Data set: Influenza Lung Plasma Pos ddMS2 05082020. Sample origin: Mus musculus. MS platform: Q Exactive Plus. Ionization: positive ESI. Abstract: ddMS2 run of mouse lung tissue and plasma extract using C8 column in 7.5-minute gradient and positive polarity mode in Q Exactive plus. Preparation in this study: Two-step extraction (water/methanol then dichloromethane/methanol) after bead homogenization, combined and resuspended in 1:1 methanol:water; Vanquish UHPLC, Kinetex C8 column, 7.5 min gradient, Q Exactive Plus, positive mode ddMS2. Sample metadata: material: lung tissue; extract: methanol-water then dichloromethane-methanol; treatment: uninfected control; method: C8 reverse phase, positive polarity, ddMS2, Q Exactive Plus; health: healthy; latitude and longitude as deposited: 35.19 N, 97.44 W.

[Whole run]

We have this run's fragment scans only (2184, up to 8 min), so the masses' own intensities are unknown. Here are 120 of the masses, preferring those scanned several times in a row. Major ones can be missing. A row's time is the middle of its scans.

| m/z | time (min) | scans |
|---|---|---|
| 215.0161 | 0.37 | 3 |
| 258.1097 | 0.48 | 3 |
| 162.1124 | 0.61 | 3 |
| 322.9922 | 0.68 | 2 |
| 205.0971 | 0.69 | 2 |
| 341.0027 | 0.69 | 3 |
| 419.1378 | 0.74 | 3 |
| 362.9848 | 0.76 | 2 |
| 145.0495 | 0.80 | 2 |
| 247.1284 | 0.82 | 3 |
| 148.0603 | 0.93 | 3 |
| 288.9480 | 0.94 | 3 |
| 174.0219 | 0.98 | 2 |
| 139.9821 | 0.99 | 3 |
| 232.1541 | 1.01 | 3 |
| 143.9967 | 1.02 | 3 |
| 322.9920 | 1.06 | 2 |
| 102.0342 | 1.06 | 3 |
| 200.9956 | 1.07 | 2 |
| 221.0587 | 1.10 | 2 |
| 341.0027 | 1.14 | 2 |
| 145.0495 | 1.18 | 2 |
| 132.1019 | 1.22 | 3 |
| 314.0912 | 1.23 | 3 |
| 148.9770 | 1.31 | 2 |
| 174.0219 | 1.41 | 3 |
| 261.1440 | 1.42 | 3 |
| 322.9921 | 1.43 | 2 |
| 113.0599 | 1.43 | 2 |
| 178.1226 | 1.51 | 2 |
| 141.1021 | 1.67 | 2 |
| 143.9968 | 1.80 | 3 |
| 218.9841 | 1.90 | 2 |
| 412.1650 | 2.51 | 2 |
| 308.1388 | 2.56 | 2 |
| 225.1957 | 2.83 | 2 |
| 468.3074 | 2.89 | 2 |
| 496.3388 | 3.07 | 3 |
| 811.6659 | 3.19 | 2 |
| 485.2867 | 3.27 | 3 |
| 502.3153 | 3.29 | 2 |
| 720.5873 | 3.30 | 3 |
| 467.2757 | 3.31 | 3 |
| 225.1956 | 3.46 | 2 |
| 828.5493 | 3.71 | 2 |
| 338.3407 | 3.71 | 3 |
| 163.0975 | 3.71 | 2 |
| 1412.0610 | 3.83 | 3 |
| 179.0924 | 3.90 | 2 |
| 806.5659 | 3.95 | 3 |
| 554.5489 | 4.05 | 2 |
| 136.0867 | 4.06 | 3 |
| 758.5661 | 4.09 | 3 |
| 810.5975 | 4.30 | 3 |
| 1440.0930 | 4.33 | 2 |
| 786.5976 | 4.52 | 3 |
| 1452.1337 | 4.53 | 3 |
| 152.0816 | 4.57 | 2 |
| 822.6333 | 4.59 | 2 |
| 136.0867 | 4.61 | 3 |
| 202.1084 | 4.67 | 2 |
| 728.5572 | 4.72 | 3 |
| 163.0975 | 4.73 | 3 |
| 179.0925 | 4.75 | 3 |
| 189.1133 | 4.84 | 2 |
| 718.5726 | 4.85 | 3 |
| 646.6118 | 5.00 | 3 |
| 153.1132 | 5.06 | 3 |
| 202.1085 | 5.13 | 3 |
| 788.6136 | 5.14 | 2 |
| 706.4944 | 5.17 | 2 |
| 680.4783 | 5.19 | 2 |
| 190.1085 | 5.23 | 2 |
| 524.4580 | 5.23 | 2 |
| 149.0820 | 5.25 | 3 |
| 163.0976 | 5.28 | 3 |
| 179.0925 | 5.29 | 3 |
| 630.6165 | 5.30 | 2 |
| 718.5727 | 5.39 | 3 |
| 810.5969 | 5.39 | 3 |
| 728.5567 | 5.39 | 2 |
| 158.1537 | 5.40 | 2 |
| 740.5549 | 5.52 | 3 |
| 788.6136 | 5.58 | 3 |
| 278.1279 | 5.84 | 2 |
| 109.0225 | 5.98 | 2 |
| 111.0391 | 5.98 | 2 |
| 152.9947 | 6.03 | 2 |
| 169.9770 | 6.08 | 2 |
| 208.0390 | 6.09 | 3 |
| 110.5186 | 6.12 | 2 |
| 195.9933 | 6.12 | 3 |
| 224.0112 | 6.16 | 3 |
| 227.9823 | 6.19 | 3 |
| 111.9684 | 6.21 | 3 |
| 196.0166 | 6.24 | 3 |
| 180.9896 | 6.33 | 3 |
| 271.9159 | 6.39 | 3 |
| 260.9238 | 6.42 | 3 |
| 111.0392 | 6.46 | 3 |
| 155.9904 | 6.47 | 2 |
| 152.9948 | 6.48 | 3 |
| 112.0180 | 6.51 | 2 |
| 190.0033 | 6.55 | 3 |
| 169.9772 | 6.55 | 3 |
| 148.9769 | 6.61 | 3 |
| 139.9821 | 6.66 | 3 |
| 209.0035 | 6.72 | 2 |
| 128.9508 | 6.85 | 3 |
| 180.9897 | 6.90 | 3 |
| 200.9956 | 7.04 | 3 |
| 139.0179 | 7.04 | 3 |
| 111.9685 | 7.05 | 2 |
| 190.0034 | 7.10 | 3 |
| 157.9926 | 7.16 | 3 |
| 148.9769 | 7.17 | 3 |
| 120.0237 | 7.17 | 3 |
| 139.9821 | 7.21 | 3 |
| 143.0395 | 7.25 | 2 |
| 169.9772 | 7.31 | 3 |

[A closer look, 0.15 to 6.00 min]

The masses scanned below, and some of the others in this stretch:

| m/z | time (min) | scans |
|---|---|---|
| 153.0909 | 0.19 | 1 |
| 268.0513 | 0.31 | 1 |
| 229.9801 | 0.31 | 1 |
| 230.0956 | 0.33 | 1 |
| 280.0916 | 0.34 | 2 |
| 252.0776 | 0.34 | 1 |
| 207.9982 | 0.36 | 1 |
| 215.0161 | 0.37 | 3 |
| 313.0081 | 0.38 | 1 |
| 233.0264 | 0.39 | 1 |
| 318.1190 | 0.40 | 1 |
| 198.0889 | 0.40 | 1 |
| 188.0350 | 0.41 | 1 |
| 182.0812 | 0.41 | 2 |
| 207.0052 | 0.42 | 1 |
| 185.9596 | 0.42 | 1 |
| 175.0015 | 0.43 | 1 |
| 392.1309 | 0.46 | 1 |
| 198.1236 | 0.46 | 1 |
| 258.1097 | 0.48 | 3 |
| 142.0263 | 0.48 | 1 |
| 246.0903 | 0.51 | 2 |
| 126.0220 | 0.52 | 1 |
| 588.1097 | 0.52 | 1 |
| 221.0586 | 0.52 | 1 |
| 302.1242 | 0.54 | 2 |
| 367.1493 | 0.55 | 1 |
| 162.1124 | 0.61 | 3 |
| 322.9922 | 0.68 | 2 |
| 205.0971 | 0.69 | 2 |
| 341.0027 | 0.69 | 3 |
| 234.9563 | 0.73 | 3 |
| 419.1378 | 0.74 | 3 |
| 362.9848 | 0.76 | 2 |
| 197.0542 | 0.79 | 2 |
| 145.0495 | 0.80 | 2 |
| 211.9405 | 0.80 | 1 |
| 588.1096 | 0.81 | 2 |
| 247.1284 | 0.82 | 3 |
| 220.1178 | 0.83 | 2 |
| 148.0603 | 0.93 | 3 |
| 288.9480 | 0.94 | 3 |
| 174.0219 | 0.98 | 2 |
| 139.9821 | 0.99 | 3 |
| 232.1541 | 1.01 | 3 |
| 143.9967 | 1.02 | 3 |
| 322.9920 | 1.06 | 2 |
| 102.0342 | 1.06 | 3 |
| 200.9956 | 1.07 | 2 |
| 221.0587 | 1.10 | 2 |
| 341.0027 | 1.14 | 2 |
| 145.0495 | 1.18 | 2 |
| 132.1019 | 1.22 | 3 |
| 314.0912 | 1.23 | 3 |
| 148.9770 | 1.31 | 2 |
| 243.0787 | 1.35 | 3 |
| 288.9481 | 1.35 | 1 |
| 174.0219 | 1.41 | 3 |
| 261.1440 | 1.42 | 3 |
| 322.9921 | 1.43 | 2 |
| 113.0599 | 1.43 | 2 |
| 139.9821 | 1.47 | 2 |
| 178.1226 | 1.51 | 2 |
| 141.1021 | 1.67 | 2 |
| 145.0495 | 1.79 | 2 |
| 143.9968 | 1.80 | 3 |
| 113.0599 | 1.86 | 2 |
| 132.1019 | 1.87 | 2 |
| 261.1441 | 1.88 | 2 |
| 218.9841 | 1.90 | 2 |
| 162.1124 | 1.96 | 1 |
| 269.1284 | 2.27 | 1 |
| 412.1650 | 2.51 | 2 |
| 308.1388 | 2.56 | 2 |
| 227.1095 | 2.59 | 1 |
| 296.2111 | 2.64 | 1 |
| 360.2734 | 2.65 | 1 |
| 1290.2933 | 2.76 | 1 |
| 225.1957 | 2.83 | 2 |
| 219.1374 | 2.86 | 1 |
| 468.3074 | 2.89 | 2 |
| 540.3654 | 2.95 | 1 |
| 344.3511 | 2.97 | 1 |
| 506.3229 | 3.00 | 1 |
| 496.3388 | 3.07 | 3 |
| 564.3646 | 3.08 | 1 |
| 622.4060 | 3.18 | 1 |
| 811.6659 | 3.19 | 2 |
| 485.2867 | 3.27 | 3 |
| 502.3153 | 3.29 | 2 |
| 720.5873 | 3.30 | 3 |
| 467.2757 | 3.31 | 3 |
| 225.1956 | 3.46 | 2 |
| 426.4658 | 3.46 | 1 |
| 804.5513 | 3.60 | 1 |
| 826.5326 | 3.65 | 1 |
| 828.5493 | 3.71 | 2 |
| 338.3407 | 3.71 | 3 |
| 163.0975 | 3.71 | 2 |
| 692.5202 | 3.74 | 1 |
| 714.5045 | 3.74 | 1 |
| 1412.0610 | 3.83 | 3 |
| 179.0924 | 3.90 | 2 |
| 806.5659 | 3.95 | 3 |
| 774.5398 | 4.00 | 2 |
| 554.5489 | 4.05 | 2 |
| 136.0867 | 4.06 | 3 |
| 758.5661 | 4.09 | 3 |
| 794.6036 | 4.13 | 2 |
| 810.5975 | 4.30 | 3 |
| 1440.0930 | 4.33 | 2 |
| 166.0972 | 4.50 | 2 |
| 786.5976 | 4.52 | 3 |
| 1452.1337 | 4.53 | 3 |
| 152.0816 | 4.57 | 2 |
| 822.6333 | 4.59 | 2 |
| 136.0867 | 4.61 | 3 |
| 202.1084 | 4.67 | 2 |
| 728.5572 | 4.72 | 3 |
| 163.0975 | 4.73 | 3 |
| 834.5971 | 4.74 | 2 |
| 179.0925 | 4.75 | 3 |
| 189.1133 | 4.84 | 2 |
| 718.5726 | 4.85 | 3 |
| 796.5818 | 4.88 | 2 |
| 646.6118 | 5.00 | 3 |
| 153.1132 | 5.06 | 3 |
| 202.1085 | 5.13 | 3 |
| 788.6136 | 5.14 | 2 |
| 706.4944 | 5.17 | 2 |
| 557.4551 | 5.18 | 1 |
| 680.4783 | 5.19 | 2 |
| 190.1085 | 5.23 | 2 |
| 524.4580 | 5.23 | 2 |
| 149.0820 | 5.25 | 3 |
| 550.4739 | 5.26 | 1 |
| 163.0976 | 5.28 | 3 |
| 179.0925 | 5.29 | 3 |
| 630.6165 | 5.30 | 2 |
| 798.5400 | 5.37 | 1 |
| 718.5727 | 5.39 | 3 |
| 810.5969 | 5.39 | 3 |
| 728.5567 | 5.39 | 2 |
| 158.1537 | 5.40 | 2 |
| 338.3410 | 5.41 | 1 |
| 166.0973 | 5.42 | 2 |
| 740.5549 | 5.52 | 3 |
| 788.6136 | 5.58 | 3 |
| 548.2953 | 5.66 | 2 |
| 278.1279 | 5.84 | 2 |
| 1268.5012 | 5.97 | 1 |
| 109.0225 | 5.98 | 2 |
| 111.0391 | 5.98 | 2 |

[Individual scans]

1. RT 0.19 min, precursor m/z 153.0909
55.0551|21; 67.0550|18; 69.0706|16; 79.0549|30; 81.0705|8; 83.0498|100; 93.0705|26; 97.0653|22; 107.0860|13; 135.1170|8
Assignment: Composition C9H13O2+; not identified further.
Annotated peaks: 107.0860 = C8H11+ loss of CH2O2; 97.0653 = C6H9O+ loss of C3H4O; 93.0705 = C7H9+ loss of C2H4O2; 83.0498 = C5H7O+ loss of C4H6O; 81.0705 = C6H9+ loss of C3H4O2; 79.0549 = C6H7+ loss of C3H6O2; 69.0706 = C5H9+ loss of C4H4O2; 67.0550 = C5H7+ loss of C4H6O2; 55.0551 = C4H7+ loss of C5H6O2

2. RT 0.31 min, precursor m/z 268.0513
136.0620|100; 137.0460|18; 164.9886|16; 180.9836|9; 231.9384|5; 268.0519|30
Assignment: Composition C9H15KN3O2S+; not identified further. This ion alone may not settle the call.

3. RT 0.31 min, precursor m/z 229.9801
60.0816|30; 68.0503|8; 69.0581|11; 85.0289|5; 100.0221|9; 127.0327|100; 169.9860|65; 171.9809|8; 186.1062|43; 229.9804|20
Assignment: No confident formula. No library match.

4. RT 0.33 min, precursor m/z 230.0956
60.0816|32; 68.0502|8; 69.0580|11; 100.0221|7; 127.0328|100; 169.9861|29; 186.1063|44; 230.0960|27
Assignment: [M+H]+, C9H15N3O2S, C[N+](C)(C)C(Cc1c[nH]c(=S)[nH]1)C(=O)[O-], Ergothioneine [level 2]. Class: Organic acids and derivatives / Carboxylic acids and derivatives.
Annotated peaks: 230.0960 = C9H16N3O2S+ precursor; 186.1063 = C8H16N3S+ loss of CO2; 127.0328 = C5H7N2S+; 100.0221 = C4H6NS+; 68.0502 = C4H6N+; 60.0816 = C3H10N+ protonated trimethylamine

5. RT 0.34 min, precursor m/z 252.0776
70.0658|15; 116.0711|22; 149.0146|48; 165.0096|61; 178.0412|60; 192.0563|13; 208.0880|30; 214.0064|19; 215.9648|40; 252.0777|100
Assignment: Appears at about the same time as scan 4, and together they fit one molecule, C9H15N3O2S, as [M+H]+ there and [M+Na]+ here. Likely Ergothioneine, C[N+](C)(C)C(Cc1cnc([S-])[nH]1)C(=O)O (C9H15N3O2S, [M+Na]+). Class: Carboxylic acids and derivatives. This ion alone may not settle the call.
Annotated peaks: 252.0777 = C9H15N3NaO2S+ precursor; 208.0880 = C8H15N3NaS+ loss of CO2; 178.0412 = C6H9N3NaS+ loss of C3H6O2; 165.0096 = C5H6N2NaOS+ loss of C4H9NO; 149.0146 = C5H6N2NaS+; 116.0711 = C5H10NO2+; 70.0658 = C4H8N+

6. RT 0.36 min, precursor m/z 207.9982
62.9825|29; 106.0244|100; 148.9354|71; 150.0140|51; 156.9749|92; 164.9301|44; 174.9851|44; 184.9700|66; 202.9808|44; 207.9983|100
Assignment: No confident formula. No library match.

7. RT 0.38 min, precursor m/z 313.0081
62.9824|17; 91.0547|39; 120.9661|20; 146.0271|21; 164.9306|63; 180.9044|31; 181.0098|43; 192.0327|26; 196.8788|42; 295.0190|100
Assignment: Reads as iron adduct ion (FeC14H13N2OS+).

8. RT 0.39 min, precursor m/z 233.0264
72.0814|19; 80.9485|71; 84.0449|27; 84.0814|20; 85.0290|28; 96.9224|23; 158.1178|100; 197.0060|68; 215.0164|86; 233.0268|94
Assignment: Precursor loses H2O to 215.0164, 2 H2O to 197.0060. No confident formula. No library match.

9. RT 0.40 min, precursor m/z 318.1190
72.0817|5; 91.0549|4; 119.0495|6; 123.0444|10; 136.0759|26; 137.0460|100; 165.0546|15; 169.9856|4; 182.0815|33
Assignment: Small ions: 123.0444 C7H7O2+. No confident formula. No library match.

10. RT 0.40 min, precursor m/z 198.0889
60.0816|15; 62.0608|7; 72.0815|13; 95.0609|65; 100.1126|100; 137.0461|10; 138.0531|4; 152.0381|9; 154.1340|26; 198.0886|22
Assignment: Ion formula probably C6H17NO4P+. A better scan would help confirm this.
Annotated peaks: 198.0886 = C6H17NO4P+ precursor; 100.1126 = C6H14N+ loss of H3PO4; 72.0815 = C4H10N+; 62.0608 = C2H8NO+; 60.0816 = C3H10N+
Ranked candidates for C6H16NO4P [M+H]+: 2-[hydroxy(methoxy)phosphoryl]oxyethyl-trimethylazanium, COP(=O)([O-])OCC[N+](C)(C)C, p=14%; other, p=86%

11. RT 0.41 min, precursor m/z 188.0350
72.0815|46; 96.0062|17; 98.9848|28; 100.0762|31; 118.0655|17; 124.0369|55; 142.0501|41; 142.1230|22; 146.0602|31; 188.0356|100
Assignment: Tentatively Methionine sulfoxide, C[S+]([O-])CCC(N)C(=O)O (C5H11NO3S, [M+Na]+). A better scan would help confirm this.
Annotated peaks: 188.0356 = C5H11NNaO3S+ precursor; 124.0369 = C4H7NNaO2+ loss of CH4OS; 100.0762 = C5H10NO+ loss of HNaO2S; 96.0062 = C2H3NNaO2+ loss of C3H8OS; 72.0815 = C4H10N+
Ranked candidates for C5H11NO3S [M+Na]+: Methionine sulfoxide, C[S+]([O-])CCC(N)C(=O)O, p=61%; other, p=39%

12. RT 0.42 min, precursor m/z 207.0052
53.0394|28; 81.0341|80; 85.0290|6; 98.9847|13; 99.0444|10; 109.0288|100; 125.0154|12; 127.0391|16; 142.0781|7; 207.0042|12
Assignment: Ion formula probably C6H8O6P+. This ion alone may not settle the call.
Annotated peaks: 207.0042 = C6H8O6P+ precursor; 127.0391 = C6H7O3+ loss of HPO3; 109.0288 = C6H5O2+ loss of H3PO4; 99.0444 = C5H7O2+; 98.9847 = H4O4P+; 85.0290 = C4H5O2+; 81.0341 = C5H5O+; 53.0394 = C4H5+

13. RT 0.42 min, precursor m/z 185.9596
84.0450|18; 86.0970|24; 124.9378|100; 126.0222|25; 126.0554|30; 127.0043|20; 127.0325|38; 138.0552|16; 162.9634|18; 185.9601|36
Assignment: Reads as inorganic or metal-containing ion. A better scan would help confirm this.

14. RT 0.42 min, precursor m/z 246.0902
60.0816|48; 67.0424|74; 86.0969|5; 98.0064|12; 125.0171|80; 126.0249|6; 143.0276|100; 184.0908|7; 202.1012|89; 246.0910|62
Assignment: Likely formula C9H16N3O3S ([M]+, ion C9H16N3O3S+). Class: Carboxylic acids and derivatives.
Annotated peaks: 246.0910 = C9H16N3O3S+ precursor; 202.1012 = C8H16N3OS+ loss of CO2; 184.0908 = C8H14N3S+ loss of CH2O3; 143.0276 = C5H7N2OS+; 125.0171 = C5H5N2S+; 98.0064 = C4H4NS+; 86.0969 = C5H12N+; 60.0816 = C3H10N+
Ranked candidates: C[N+](C)(C)C(C(=O)[O-])C(O)c1c[nH]c(=S)[nH]1 as [M+H]+, p=27%; C[N+](C)(C)C(Cc1cnc(SO)[nH]1)C(=O)O as [M]+, p=21%; other, p=52%

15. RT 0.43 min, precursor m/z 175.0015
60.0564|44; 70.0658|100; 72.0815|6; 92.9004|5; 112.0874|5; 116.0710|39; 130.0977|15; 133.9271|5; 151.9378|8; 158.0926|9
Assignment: No confident formula. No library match.

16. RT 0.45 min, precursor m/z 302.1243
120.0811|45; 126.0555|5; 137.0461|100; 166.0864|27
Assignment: Small ions: 126.0555 C6H8NO2+, 120.0811 C8H10N+. Ranked ion formulas (unconfirmed): C14H24NO2S2+, score 0.13. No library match.

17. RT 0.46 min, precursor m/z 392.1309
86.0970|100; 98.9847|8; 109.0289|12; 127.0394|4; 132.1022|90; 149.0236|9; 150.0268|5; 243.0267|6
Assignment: Small ions: 109.0289 C6H5O2+, 86.0970 C5H12N+. Ranked ion formulas (unconfirmed): C17H23NNaO8+, score 0.20. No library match.

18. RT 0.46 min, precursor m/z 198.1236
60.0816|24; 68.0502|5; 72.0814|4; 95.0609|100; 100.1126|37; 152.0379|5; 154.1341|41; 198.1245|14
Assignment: Tentatively Hercynine, C[N+](C)(C)C(Cc1cnc[nH]1)C(=O)[O-] (C9H15N3O2, [M+H]+). Class: Carboxylic acids and derivatives.
Annotated peaks: 198.1245 = C9H16N3O2+ precursor; 154.1341 = C8H16N3+ loss of CO2; 100.1126 = C6H14N+ loss of C3H2N2O2; 95.0609 = C5H7N2+; 72.0814 = C4H10N+; 68.0502 = C4H6N+; 60.0816 = C3H10N+
Ranked candidates for C9H15N3O2 [M+H]+: Hercynine, C[N+](C)(C)C(Cc1cnc[nH]1)C(=O)[O-], p=69%; other, p=31%

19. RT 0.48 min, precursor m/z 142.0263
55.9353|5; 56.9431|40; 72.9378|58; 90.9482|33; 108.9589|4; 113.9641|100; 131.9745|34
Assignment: Reads as inorganic or metal-containing ion.

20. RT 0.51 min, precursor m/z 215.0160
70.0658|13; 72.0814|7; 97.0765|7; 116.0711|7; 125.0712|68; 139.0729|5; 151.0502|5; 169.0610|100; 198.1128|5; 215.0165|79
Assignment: No confident formula. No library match.

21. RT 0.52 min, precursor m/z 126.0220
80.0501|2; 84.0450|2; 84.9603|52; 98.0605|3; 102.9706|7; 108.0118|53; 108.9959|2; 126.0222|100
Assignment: Best structure, with high confidence: Taurine, NCCS(=O)(=O)O (C2H7NO3S, [M+H]+).

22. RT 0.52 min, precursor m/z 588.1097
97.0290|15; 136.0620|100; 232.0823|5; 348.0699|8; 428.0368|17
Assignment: [M+H]+ of C17H27N5O14P2; probably CCOC1OC(COP(=O)(O)OP(=O)(O)OCC2OC(n3cnc4c(N)ncnc43)C(O)C2O)C(O)C1O or a near isomer. Class: Purine nucleotides.
Annotated peaks: 136.0620 = C5H6N5+; 97.0290 = C5H5O2+

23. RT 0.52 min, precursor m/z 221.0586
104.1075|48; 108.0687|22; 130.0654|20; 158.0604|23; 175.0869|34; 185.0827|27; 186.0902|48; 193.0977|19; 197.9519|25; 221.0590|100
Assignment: Ion formula probably C10H10ClN4+. A better scan would help confirm this.

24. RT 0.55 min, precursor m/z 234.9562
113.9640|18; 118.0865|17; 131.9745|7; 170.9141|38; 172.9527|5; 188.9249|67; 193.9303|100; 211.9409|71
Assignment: Reads as inorganic or metal-containing ion.

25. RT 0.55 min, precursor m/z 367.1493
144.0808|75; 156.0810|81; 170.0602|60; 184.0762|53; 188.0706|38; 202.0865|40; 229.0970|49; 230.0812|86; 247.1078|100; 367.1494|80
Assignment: The ion at 184.0762 would be the monomer if this is a proton-bound dimer. Ranked ion formulas (unconfirmed): C17H23N2O7+, score 0.94. The first would be C17H22N2O7 as [M+H]+. Assuming C17H23N2O7+: assigned product ions: 247.1078 C13H15N2O3+, 230.0812 C13H12NO3+, 202.0865 C12H12NO2+, 188.0706 C11H10NO2+, 184.0762 C12H10NO+, 170.0602 C11H8NO+, 156.0810 C11H10N+, 144.0808 C10H10N+. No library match.

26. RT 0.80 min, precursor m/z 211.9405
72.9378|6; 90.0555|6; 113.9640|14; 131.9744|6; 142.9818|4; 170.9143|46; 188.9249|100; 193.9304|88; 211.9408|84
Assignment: Reads as inorganic or metal-containing ion.

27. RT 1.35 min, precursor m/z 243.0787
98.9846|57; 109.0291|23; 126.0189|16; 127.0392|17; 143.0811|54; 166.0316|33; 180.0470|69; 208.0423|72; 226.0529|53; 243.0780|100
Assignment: Reads as iron adduct ion (FeC9H19N2O2+).

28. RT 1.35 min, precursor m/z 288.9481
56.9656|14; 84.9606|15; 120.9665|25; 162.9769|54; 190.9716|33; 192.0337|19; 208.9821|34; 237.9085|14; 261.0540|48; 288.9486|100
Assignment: Tentatively 2,3-Bisphosphoglyceric acid, O=C(O)C(COP(=O)(O)O)OP(=O)(O)O (C3H8O10P2, [M+Na]+).

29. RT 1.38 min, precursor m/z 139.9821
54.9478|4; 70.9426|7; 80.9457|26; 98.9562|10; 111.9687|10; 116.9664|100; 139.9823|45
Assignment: Reads as inorganic or metal-containing ion.

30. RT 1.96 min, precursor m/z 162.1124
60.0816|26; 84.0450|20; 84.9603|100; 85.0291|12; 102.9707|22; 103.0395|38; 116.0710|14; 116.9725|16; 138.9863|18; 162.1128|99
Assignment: Composition C7H16NO3+; not identified further.

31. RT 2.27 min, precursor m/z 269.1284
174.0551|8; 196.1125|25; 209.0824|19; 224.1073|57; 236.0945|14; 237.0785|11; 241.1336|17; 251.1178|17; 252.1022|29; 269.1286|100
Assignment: Ion C16H17N2O2+; neutral C16H16N2O2, RDBE 10; structure open.
Annotated peaks: 269.1286 = C16H17N2O2+ precursor; 252.1022 = C16H14NO2+ loss of NH3; 241.1336 = C15H17N2O+ loss of CO; 237.0785 = C15H11NO2+•; 236.0945 = C15H12N2O+•; 224.1073 = C15H14NO+ loss of CH3NO; 196.1125 = C14H14N+ loss of C2H3NO2; 174.0551 = C10H8NO2+ loss of C6H9N

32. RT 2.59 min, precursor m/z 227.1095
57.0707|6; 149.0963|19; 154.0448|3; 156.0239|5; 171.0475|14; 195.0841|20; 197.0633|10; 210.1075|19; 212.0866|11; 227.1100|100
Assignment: Likely formula C12H18O2S ([M+H]+, ion C12H19O2S+). Class: Benzene and substituted derivatives.
Annotated peaks: 227.1100 = C12H19O2S+ precursor; 212.0866 = C11H16O2S+•; 210.1075 = C12H18OS+•; 197.0633 = C10H13O2S+ loss of C2H6; 195.0841 = C11H15OS+ loss of CH4O; 171.0475 = C8H11O2S+ loss of C4H8; 156.0239 = C7H8O2S+•; 154.0448 = C8H10OS+•; 149.0963 = C10H13O+ loss of C2H6OS; 57.0707 = C4H9+

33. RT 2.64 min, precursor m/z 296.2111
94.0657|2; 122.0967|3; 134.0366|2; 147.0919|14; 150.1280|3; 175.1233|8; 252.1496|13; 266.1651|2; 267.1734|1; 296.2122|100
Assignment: Likely formula C19H25N3 ([M+H]+, ion C19H26N3+).
Annotated peaks: 296.2122 = C19H26N3+ precursor; 266.1651 = C17H20N3+ loss of C2H6; 252.1496 = C16H18N3+ loss of C3H8; 175.1233 = C11H15N2+; 150.1280 = C10H16N+; 147.0919 = C9H11N2+; 122.0967 = C8H12N+; 94.0657 = C6H8N+
Ranked candidates for C19H25N3 [M+H]+: CCNc1ccc(C(=N)c2ccc(N(CC)CC)cc2)cc1 (in silico), p=17%; CCN(CC)c1ccc(C(=N)c2ccc(N(C)C)cc2)cc1, p=11%; other, p=72%

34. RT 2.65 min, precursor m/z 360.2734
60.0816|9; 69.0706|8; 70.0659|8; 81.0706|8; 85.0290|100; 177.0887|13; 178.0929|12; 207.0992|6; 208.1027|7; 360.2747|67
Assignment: Lipid: CAR 12:0;O (C19H37NO5, [M+H]+). The places of the oxygens and of any double bond are not determined.
Annotated peaks: 360.2747 = C19H38NO5+ precursor; 85.0290 = C4H5O2+; 81.0706 = C6H9+; 70.0659 = C4H8N+; 69.0706 = C5H9+; 60.0816 = C3H10N+

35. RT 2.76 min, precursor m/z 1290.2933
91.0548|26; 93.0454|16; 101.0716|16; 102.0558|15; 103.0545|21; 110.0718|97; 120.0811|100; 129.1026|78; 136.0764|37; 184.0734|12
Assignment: Small ions: 136.0764 C8H10NO+, 129.1026 C6H13N2O+, 120.0811 C8H10N+, 110.0718 C5H8N3+, 103.0545 C8H7+, 102.0558 C4H8NO2+, 101.0716 C4H9N2O+, 93.0454 C5H5N2+, 91.0548 C7H7+. No confident formula. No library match.

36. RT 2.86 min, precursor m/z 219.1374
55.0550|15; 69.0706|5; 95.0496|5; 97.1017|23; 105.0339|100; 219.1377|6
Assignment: Composition C14H19O2+; not identified further. Class: Benzene and substituted derivatives.
Annotated peaks: 219.1377 = C14H19O2+ precursor; 105.0339 = C7H5O+; 97.1017 = C7H13+; 95.0496 = C6H7O+; 69.0706 = C5H9+; 55.0550 = C4H7+

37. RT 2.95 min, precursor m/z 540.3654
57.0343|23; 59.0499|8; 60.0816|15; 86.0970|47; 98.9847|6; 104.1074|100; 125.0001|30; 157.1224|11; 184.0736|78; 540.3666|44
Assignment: Likely formula C26H54NO8P ([M+H]+, ion C26H55NO8P+). Class: Glycerophospholipids.
Annotated peaks: 540.3666 = C26H55NO8P+ precursor; 184.0736 = C5H15NO4P+; 157.1224 = C9H17O2+; 125.0001 = C2H6O4P+; 104.1074 = C5H14NO+; 98.9847 = H4O4P+; 86.0970 = C5H12N+; 60.0816 = C3H10N+; 59.0499 = C3H7O+; 57.0343 = C3H5O+

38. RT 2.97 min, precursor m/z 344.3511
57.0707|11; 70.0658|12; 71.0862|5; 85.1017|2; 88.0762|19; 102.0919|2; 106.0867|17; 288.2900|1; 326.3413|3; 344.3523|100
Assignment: Composition C21H46NO2+; not identified further.
Annotated peaks: 344.3523 = C21H46NO2+ precursor; 288.2900 = C17H38NO2+ loss of C4H8; 85.1017 = C6H13+; 71.0862 = C5H11+; 57.0707 = C4H9+

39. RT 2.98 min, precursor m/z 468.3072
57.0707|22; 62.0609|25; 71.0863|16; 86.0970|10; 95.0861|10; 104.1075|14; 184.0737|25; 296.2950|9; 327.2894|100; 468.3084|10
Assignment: Composition C22H47NO7P+; not identified further. Class: Glycerophospholipids.
Annotated peaks: 468.3084 = C22H47NO7P+ precursor; 327.2894 = C20H39O3+; 296.2950 = C19H38NO+; 184.0737 = C5H15NO4P+; 104.1075 = C5H14NO+; 95.0861 = C7H11+; 86.0970 = C5H12N+; 71.0863 = C5H11+; 62.0609 = C2H8NO+; 57.0707 = C4H9+

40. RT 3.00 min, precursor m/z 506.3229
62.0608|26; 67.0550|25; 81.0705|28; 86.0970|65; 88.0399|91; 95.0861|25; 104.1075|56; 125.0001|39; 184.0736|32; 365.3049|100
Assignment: Composition C25H49NO7P+; not identified further. Class: Glycerophospholipids.
Annotated peaks: 365.3049 = C23H41O3+; 184.0736 = C5H15NO4P+; 125.0001 = C2H6O4P+; 104.1075 = C5H14NO+; 95.0861 = C7H11+; 88.0399 = C3H6NO2+; 86.0970 = C5H12N+; 81.0705 = C6H9+; 67.0550 = C5H7+; 62.0608 = C2H8NO+

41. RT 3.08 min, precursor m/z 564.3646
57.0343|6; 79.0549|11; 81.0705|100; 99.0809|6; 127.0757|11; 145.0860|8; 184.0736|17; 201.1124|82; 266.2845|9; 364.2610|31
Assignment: Composition C28H55NO8P+; not identified further. Class: Glycerophospholipids.
Annotated peaks: 364.2610 = C18H39NO4P+; 266.2845 = C18H36N+; 201.1124 = C10H17O4+; 184.0736 = C5H15NO4P+; 145.0860 = C7H13O3+; 127.0757 = C7H11O2+; 99.0809 = C6H11O+; 81.0705 = C6H9+; 79.0549 = C6H7+; 57.0343 = C3H5O+

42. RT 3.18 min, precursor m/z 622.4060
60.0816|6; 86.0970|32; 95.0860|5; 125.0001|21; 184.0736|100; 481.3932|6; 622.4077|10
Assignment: Composition C31H61NO9P+; not identified further. Class: Glycerophospholipids.
Annotated peaks: 622.4077 = C31H61NO9P+ precursor; 184.0736 = C5H15NO4P+; 125.0001 = C2H6O4P+; 95.0860 = C7H11+; 86.0970 = C5H12N+; 60.0816 = C3H10N+

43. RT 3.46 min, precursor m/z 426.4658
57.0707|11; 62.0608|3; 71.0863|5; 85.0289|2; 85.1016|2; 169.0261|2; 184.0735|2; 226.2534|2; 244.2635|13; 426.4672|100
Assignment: Likely formula C28H59NO ([M+H]+, ion C28H60NO+). Class: Organonitrogen compounds.
Annotated peaks: 426.4672 = C28H60NO+ precursor; 244.2635 = C15H34NO+; 226.2534 = C15H32N+; 85.1016 = C6H13+; 71.0863 = C5H11+; 62.0608 = C2H8NO+; 57.0707 = C4H9+
Ranked candidates for C28H59NO [M+H]+: 2-[di(tridecyl)amino]ethanol, CCCCCCCCCCCCCN(CCO)CCCCCCCCCCCCC, p=29%; 2-[bis(11-methyldodecyl)amino]ethanol, CC(C)CCCCCCCCCCN(CCO)CCCCCCCCCCC(C)C, p=20%; other, p=51%

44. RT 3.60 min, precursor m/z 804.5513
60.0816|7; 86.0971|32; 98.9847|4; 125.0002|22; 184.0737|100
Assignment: Level 3: PC 38:7 | C46H78NO8P | [M+H]+.
Annotated peaks: 184.0737 = C5H15NO4P+; 125.0002 = C2H6O4P+; 98.9847 = H4O4P+; 86.0971 = C5H12N+; 60.0816 = C3H10N+

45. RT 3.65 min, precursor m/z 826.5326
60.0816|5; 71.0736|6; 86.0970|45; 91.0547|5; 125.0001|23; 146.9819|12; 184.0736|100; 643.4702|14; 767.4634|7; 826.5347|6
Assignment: Elutes with scan 44, and the two masses fit one molecule, C46H78NO8P, as [M+H]+ there and [M+Na]+ here. The ion is then C46H78NNaO8P+.
Annotated peaks: 826.5347 = C46H78NNaO8P+ precursor; 767.4634 = C43H69NaO8P+ loss of C3H9N; 146.9819 = C2H5NaO4P+; 91.0547 = C7H7+; 86.0970 = C5H12N+; 60.0816 = C3H10N+

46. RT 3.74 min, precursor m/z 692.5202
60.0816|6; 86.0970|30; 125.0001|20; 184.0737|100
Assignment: Level 3: PC 29:0 | C37H74NO8P | [M+H]+. Only the total of carbons and double bonds is known.
Annotated peaks: 184.0737 = C5H15NO4P+; 125.0001 = C2H6O4P+; 86.0970 = C5H12N+; 60.0816 = C3H10N+

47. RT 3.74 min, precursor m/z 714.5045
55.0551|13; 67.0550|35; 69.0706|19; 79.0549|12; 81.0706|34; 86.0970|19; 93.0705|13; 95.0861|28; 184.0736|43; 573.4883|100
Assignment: Appears at about the same time as scan 46, and together they fit one molecule, C37H74NO8P, as [M+H]+ there and [M+Na]+ here. So this ion is probably C37H74NNaO8P+.
Annotated peaks: 573.4883 = C35H66NaO4+; 95.0861 = C7H11+; 93.0705 = C7H9+; 86.0970 = C5H12N+; 81.0706 = C6H9+; 79.0549 = C6H7+; 69.0706 = C5H9+; 67.0550 = C5H7+; 55.0551 = C4H7+

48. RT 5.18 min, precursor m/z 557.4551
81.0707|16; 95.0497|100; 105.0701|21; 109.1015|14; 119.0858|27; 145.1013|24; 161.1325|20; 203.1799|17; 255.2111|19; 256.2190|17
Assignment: Ion formula probably C36H61O4+.
Annotated peaks: 256.2190 = C19H28+•; 255.2111 = C19H27+; 203.1799 = C15H23+; 161.1325 = C12H17+; 145.1013 = C11H13+; 119.0858 = C9H11+; 109.1015 = C8H13+; 105.0701 = C8H9+; 95.0497 = C6H7O+; 81.0707 = C6H9+

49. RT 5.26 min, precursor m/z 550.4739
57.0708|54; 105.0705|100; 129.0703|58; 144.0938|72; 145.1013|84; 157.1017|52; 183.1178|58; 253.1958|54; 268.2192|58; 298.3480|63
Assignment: Small ions: 157.1017 C12H13+, 145.1013 C11H13+, 129.0703 C10H9+, 105.0705 C8H9+, 57.0708 C4H9+. Ranked ion formulas (unconfirmed): C34H65NO2P+, score 0.10. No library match.

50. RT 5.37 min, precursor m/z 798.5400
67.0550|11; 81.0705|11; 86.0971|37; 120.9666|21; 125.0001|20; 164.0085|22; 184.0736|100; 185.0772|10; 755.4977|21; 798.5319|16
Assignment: Composition C45H78NNaO7P+; not identified further. Class: Glycerophospholipids. This ion alone may not settle the call.
Annotated peaks: 164.0085 = C2H8NNaO4P+; 86.0971 = C5H12N+; 81.0705 = C6H9+; 67.0550 = C5H7+

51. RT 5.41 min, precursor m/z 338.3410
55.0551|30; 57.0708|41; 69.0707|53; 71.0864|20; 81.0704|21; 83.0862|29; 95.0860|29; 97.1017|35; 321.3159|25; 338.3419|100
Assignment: Lipid FA 22:1 amide (C22H43NO, [M+H]+); chains and positions are not fixed.
Annotated peaks: 338.3419 = C22H44NO+ precursor; 321.3159 = C22H41O+ loss of NH3; 97.1017 = C7H13+; 95.0860 = C7H11+; 83.0862 = C6H11+; 81.0704 = C6H9+; 71.0864 = C5H11+; 69.0707 = C5H9+; 57.0708 = C4H9+; 55.0551 = C4H7+

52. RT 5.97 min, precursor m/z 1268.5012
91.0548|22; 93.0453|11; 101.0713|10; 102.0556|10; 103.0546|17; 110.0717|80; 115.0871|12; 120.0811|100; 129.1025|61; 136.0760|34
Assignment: Small ions: 136.0760 C8H10NO+, 120.0811 C8H10N+, 115.0871 C5H11N2O+, 110.0717 C5H8N3+, 103.0546 C8H7+, 102.0556 C4H8NO2+, 101.0713 C4H9N2O+, 93.0453 C5H5N2+, 91.0548 C7H7+. No confident formula. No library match.

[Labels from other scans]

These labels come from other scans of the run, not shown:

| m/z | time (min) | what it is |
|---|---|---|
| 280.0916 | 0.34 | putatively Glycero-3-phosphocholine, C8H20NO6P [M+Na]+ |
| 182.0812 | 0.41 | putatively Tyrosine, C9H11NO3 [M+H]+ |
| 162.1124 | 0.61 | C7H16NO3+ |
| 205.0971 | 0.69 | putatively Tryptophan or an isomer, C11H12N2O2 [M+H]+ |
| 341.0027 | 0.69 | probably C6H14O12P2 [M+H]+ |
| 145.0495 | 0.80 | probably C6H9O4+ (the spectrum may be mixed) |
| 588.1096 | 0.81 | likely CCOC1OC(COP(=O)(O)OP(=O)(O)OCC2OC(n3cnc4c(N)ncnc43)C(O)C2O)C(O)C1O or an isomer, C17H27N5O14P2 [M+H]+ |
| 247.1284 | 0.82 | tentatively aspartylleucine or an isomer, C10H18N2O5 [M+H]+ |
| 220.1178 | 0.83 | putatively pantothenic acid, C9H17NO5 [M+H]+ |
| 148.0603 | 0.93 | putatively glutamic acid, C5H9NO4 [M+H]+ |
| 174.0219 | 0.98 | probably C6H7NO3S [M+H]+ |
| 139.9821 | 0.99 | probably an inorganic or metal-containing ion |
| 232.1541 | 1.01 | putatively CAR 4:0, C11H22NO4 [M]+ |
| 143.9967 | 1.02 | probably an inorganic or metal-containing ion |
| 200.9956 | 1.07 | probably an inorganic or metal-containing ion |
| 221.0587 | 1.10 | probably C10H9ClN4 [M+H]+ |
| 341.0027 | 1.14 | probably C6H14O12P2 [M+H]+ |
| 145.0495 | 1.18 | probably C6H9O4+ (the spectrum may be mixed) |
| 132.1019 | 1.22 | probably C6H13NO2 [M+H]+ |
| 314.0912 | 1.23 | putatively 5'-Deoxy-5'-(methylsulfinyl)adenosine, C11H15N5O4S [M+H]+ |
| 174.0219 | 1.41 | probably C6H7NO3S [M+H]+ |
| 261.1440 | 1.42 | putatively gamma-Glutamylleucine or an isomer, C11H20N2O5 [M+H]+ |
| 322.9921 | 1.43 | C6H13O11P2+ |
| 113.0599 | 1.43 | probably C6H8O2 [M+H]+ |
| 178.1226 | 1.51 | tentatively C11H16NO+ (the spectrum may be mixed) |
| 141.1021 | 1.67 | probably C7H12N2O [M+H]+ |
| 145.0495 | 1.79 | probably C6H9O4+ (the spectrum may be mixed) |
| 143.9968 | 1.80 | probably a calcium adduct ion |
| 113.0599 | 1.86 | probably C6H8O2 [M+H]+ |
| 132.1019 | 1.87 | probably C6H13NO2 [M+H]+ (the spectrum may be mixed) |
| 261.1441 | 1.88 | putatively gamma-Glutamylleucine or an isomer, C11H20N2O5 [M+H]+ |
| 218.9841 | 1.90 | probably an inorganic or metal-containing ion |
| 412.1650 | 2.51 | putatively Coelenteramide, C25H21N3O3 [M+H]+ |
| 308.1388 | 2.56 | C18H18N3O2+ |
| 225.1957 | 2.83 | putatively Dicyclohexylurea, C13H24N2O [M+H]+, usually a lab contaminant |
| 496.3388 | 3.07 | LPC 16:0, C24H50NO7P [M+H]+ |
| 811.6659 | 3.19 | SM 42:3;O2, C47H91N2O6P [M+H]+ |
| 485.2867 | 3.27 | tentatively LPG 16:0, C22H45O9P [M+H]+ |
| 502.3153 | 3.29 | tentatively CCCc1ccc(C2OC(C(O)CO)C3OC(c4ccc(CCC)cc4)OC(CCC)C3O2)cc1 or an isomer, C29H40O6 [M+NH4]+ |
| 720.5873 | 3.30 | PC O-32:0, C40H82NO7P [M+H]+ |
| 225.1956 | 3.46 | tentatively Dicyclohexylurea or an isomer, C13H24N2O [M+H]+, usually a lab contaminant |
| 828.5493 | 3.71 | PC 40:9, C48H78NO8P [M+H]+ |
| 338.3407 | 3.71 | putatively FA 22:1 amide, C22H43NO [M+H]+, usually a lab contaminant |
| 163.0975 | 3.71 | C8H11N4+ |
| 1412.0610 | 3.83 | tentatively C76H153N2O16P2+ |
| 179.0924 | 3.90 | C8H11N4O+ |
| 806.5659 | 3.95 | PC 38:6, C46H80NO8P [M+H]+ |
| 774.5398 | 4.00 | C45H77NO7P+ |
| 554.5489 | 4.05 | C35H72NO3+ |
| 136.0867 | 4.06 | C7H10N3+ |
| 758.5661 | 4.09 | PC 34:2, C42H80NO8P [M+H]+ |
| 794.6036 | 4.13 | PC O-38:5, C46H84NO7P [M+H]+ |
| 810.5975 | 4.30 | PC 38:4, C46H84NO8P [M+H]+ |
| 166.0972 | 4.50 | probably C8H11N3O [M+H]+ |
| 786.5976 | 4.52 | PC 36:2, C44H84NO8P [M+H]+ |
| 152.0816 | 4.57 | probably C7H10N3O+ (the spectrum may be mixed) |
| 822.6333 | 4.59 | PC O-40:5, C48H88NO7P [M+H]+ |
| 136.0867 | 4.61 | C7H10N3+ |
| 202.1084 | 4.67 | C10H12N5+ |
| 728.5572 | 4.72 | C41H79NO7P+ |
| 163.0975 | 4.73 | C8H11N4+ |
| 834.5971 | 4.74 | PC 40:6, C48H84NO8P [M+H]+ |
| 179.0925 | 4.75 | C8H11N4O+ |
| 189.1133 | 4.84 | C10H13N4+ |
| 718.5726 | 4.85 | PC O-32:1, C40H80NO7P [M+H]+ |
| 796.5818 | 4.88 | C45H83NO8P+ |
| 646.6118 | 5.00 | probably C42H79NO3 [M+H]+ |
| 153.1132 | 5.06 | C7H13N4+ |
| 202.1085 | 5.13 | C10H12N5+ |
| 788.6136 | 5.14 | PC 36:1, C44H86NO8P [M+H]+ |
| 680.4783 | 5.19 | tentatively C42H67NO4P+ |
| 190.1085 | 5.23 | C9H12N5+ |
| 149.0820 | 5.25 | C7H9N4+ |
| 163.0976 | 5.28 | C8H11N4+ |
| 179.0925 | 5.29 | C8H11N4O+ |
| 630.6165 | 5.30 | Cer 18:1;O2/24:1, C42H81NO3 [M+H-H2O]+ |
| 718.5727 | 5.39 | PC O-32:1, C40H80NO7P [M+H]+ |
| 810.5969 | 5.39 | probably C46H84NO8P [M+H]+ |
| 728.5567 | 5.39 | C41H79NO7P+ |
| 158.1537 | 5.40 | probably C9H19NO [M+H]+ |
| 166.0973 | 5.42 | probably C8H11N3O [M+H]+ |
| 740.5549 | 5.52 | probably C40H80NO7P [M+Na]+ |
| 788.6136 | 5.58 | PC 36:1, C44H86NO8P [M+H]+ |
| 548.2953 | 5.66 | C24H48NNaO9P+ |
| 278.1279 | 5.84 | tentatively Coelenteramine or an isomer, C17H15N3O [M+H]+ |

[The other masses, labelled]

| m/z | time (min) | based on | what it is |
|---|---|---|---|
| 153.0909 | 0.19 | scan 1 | C9H13O2+ |
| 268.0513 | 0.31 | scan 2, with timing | probably [M+K]+ of the molecule that gives 230.0956 (putatively Ergothioneine) |
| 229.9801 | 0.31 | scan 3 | not assigned |
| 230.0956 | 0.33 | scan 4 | putatively Ergothioneine, C9H15N3O2S [M+H]+ |
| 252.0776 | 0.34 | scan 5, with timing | probably [M+Na]+ of the molecule that gives 230.0956 (putatively Ergothioneine) |
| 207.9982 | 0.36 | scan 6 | not assigned |
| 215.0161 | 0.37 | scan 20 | not assigned |
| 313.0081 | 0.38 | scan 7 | probably an iron adduct ion |
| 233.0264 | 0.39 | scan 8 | not assigned |
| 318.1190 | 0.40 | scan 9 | not assigned |
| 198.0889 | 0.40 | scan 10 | tentatively C6H17NO4P+ |
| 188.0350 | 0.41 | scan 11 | tentatively Methionine sulfoxide, C5H11NO3S [M+Na]+ |
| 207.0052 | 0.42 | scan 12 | tentatively C6H8O6P+ |
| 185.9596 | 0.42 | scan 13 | probably an inorganic or metal-containing ion |
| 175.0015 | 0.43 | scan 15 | not assigned |
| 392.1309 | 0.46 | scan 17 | not assigned |
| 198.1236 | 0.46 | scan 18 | tentatively Hercynine, C9H15N3O2 [M+H]+ |
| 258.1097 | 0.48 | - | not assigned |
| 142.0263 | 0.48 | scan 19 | probably an inorganic or metal-containing ion |
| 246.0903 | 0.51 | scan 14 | probably C9H16N3O3S [M]+ |
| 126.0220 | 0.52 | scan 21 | likely Taurine, C2H7NO3S [M+H]+ |
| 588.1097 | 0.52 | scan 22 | likely CCOC1OC(COP(=O)(O)OP(=O)(O)OCC2OC(n3cnc4c(N)ncnc43)C(O)C2O)C(O)C1O or an isomer, C17H27N5O14P2 [M+H]+ |
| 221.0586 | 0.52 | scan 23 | tentatively C10H10ClN4+ |
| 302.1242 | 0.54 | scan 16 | not assigned |
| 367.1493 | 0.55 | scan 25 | not assigned |
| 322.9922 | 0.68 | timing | probably [M+H-H2O]+ of the molecule that gives 341.0027 (C6H14O12P2) |
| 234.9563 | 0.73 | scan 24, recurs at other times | probably an inorganic or metal-containing ion (perhaps background, or a peak's tail) |
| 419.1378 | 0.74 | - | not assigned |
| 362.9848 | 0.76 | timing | probably [M+Na]+ of the molecule that gives 341.0027 (C6H14O12P2) |
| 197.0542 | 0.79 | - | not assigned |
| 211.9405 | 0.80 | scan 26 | probably an inorganic or metal-containing ion |
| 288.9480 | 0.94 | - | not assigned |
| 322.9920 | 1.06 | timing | probably [M+H-H2O]+ of the molecule that gives 341.0027 (C6H14O12P2) |
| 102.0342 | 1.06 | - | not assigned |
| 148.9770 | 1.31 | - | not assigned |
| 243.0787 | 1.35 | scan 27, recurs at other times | probably an iron adduct ion (perhaps background, or a peak's tail) |
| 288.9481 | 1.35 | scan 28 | tentatively 2,3-Bisphosphoglyceric acid, C3H8O10P2 [M+Na]+ |
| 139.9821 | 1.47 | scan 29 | probably an inorganic or metal-containing ion |
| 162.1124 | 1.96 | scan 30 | probably C7H16NO3+ |
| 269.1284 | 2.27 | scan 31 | C16H17N2O2+ |
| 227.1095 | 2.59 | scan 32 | probably C12H18O2S [M+H]+ |
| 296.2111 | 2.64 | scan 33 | probably C19H25N3 [M+H]+ |
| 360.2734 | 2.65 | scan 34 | CAR 12:0;O, C19H37NO5 [M+H]+ |
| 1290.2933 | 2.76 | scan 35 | not assigned |
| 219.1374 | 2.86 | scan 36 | C14H19O2+ |
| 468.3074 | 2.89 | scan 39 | C22H47NO7P+ |
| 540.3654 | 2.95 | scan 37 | probably C26H54NO8P [M+H]+ |
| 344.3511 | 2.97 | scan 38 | C21H46NO2+ |
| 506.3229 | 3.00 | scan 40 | C25H49NO7P+ |
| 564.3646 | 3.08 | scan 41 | C28H55NO8P+ |
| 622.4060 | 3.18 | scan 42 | C31H61NO9P+ |
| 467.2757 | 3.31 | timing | probably [M+H-H2O]+ of the molecule that gives 485.2867 (tentatively LPG 16:0) |
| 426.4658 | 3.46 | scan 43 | probably C28H59NO [M+H]+ |
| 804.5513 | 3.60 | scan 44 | PC 38:7, C46H78NO8P [M+H]+ |
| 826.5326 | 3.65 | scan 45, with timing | probably [M+Na]+ of the molecule that gives 804.5513 (PC 38:7) |
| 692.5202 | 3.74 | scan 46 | PC 29:0, C37H74NO8P [M+H]+ |
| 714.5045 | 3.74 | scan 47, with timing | probably [M+Na]+ of the molecule that gives 692.5202 (PC 29:0) |
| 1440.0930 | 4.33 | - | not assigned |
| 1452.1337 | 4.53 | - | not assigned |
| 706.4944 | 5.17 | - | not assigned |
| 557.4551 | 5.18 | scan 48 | tentatively C36H61O4+ |
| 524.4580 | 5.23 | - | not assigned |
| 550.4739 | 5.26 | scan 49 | not assigned |
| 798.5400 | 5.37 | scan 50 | probably C45H78NNaO7P+ |
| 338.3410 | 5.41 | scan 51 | FA 22:1 amide, C22H43NO [M+H]+, usually a lab contaminant |
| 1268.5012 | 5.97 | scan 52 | not assigned |
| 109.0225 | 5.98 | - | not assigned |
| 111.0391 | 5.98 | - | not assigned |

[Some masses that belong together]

- At 0.33 min, 3 masses probably come from one molecule, putatively Ergothioneine (C9H15N3O2S): 230.0956 [M+H]+, 252.0776 [M+Na]+ and 268.0513 [M+K]+.
- At 0.69 min, 3 masses probably come from one molecule, C6H14O12P2: 341.0027 [M+H]+, 362.9848 [M+Na]+ and 322.9922 [M+H-H2O]+.
- At 1.14 min, 2 masses probably come from one molecule, C6H14O12P2: 341.0027 [M+H]+ and 322.9920 [M+H-H2O]+.
- At 3.27 min, 2 masses probably come from one molecule, tentatively LPG 16:0 (C22H45O9P): 485.2867 [M+H]+ and 467.2757 [M+H-H2O]+.
- At 3.60 min, 2 masses probably come from one molecule, PC 38:7 (C46H78NO8P): 804.5513 [M+H]+ and 826.5326 [M+Na]+.
- At 3.74 min, 2 masses probably come from one molecule, PC 29:0 (C37H74NO8P): 692.5202 [M+H]+ and 714.5045 [M+Na]+.